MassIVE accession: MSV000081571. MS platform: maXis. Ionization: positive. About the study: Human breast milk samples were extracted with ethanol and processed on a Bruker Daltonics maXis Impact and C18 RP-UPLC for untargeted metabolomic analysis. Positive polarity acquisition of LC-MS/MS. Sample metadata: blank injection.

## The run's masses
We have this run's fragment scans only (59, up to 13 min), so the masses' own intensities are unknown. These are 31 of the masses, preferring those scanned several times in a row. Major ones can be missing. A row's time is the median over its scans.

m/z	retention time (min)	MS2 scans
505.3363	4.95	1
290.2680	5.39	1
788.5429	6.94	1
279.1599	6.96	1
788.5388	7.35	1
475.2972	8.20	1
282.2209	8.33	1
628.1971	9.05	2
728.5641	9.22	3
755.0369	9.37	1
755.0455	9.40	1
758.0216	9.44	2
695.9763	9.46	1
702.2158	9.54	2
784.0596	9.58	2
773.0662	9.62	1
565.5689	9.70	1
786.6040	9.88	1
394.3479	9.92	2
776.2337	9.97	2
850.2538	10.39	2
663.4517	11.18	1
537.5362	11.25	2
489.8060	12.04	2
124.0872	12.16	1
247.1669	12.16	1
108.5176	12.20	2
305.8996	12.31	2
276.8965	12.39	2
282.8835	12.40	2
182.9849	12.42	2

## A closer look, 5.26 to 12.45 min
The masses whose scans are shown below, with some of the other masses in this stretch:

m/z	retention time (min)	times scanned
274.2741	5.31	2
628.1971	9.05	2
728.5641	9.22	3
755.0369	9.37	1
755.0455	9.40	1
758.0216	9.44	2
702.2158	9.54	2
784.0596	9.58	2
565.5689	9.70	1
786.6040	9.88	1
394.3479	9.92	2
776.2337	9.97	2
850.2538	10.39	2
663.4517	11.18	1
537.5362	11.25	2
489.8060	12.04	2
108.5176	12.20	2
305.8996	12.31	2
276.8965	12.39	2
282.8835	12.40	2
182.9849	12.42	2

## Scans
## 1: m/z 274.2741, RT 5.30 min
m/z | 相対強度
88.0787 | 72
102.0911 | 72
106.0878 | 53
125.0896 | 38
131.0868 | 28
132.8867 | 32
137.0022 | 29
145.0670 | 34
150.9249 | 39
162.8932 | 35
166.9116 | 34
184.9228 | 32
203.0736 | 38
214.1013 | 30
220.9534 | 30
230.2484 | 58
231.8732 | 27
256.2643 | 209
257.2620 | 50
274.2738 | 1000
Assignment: Likely formula C16H35NO2 ([M+H]+, ion C16H36NO2+).

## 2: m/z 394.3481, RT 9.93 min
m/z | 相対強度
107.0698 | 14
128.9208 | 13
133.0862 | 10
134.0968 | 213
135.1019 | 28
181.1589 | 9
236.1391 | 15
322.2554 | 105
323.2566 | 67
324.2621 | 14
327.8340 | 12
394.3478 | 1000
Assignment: [M+H]+ of C28H43N; best candidate, uncertain: DODPA, CC(C)(C)CC(C)(C)c1ccc(Nc2ccc(C(C)(C)CC(C)(C)C)cc2)cc1. A better scan would help confirm this.
Candidates for C28H43N [M+H]+, with the chance of each: DODPA, CC(C)(C)CC(C)(C)c1ccc(Nc2ccc(C(C)(C)CC(C)(C)C)cc2)cc1, p=0.64; CCC(C)CC(C)(C)c1ccc(Nc2ccc(C(C)(C)CC(C)(C)C)cc2)cc1, p=0.04; not listed, p=0.32
Peaks: 134.0968 C9H12N+; 394.3478 precursor

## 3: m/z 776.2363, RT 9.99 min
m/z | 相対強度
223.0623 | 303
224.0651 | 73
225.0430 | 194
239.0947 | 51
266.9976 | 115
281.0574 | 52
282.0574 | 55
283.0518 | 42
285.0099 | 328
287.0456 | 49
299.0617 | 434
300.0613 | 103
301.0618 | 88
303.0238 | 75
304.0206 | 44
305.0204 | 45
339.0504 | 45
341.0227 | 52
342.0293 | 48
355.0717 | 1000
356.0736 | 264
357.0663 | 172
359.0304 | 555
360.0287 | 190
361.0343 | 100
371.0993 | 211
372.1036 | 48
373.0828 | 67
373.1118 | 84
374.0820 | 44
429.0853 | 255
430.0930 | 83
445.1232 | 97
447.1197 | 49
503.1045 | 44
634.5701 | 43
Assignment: Likely siloxane background ion.

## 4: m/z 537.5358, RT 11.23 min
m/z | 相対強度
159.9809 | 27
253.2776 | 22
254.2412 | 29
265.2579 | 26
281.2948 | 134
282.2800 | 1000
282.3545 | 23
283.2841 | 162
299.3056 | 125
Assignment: [M+H]+ of C34H68N2O2; a weak lead is N-[2-(hexadecanoylamino)ethyl]hexadecanamide, CCCCCCCCCCCCCCCC(=O)NCCNC(=O)CCCCCCCCCCCCCCC or something close to it. Class: Fatty Acyls.
Peaks: 281.2948 C18H37N2+; 282.2800 C18H36NO+; 299.3056 C18H39N2O+

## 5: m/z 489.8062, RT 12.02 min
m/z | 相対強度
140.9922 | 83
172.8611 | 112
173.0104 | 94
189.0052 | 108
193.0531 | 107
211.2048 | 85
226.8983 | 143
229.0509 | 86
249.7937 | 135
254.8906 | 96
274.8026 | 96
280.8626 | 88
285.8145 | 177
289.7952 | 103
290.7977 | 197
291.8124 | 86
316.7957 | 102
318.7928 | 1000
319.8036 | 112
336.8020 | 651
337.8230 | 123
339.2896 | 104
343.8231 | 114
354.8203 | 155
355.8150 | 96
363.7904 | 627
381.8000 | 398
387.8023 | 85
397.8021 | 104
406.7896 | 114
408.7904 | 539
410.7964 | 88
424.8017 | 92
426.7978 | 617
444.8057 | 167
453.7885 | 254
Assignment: Likely inorganic or metal-containing ion.

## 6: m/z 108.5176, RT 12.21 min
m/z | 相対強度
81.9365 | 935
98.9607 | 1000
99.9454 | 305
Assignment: Likely inorganic or metal-containing ion.

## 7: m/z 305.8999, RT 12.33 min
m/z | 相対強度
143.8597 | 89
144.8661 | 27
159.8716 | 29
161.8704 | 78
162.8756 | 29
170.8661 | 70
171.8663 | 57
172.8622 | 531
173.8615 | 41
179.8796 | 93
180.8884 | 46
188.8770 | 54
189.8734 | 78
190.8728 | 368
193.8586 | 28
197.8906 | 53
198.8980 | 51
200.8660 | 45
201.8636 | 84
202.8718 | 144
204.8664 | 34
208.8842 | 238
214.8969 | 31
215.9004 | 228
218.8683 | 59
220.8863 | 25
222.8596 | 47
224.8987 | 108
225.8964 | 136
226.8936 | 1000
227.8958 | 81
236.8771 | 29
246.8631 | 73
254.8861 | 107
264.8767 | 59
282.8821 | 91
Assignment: Likely inorganic or metal-containing ion.

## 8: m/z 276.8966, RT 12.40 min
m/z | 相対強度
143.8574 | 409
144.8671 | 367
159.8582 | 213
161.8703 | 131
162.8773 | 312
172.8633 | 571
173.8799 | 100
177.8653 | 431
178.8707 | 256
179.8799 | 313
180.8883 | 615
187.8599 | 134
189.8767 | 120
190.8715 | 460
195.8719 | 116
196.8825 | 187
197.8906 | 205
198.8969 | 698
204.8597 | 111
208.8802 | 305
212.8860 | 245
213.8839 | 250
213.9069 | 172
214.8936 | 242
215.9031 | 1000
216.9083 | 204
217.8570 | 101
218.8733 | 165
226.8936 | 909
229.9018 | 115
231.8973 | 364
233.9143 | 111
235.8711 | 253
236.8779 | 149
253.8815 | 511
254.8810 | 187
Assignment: Likely inorganic or metal-containing ion.

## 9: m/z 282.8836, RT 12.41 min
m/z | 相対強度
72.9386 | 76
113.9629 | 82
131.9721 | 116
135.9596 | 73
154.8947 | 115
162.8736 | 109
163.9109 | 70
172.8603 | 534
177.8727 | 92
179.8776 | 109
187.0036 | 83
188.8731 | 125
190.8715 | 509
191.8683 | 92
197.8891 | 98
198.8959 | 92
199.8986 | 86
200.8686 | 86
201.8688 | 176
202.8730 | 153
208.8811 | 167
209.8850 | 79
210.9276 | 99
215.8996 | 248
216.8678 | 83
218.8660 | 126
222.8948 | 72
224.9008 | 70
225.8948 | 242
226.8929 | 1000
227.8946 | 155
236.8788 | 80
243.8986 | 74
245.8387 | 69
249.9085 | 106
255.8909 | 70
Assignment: Likely inorganic or metal-containing ion.

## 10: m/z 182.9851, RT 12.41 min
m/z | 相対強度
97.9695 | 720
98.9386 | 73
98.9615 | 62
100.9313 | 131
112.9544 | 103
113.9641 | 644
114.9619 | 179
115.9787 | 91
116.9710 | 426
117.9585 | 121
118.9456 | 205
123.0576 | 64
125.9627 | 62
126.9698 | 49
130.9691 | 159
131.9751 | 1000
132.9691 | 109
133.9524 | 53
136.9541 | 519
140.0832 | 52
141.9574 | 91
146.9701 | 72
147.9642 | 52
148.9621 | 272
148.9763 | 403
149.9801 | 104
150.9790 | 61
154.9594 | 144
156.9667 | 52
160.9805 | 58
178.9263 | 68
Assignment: Likely inorganic or metal-containing ion.

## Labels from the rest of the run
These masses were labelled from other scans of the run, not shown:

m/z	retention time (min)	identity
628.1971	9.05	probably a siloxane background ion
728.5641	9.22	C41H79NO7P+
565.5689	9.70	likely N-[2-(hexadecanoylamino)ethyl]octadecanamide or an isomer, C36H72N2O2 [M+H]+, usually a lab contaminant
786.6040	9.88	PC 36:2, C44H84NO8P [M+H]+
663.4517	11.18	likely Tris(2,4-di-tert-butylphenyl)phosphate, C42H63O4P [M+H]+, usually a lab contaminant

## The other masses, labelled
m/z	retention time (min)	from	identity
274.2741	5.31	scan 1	probably C16H35NO2 [M+H]+
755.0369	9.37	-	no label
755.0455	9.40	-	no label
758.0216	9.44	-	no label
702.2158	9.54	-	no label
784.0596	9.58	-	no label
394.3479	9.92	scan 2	tentatively DODPA, C28H43N [M+H]+, usually a lab contaminant
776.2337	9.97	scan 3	probably a siloxane background ion
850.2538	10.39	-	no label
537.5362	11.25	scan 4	tentatively N-[2-(hexadecanoylamino)ethyl]hexadecanamide or an isomer, C34H68N2O2 [M+H]+, usually a lab contaminant
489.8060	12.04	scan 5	probably an inorganic or metal-containing ion
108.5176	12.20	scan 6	probably an inorganic or metal-containing ion
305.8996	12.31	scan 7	probably an inorganic or metal-containing ion
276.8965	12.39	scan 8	probably an inorganic or metal-containing ion
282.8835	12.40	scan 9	probably an inorganic or metal-containing ion
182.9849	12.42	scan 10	probably an inorganic or metal-containing ion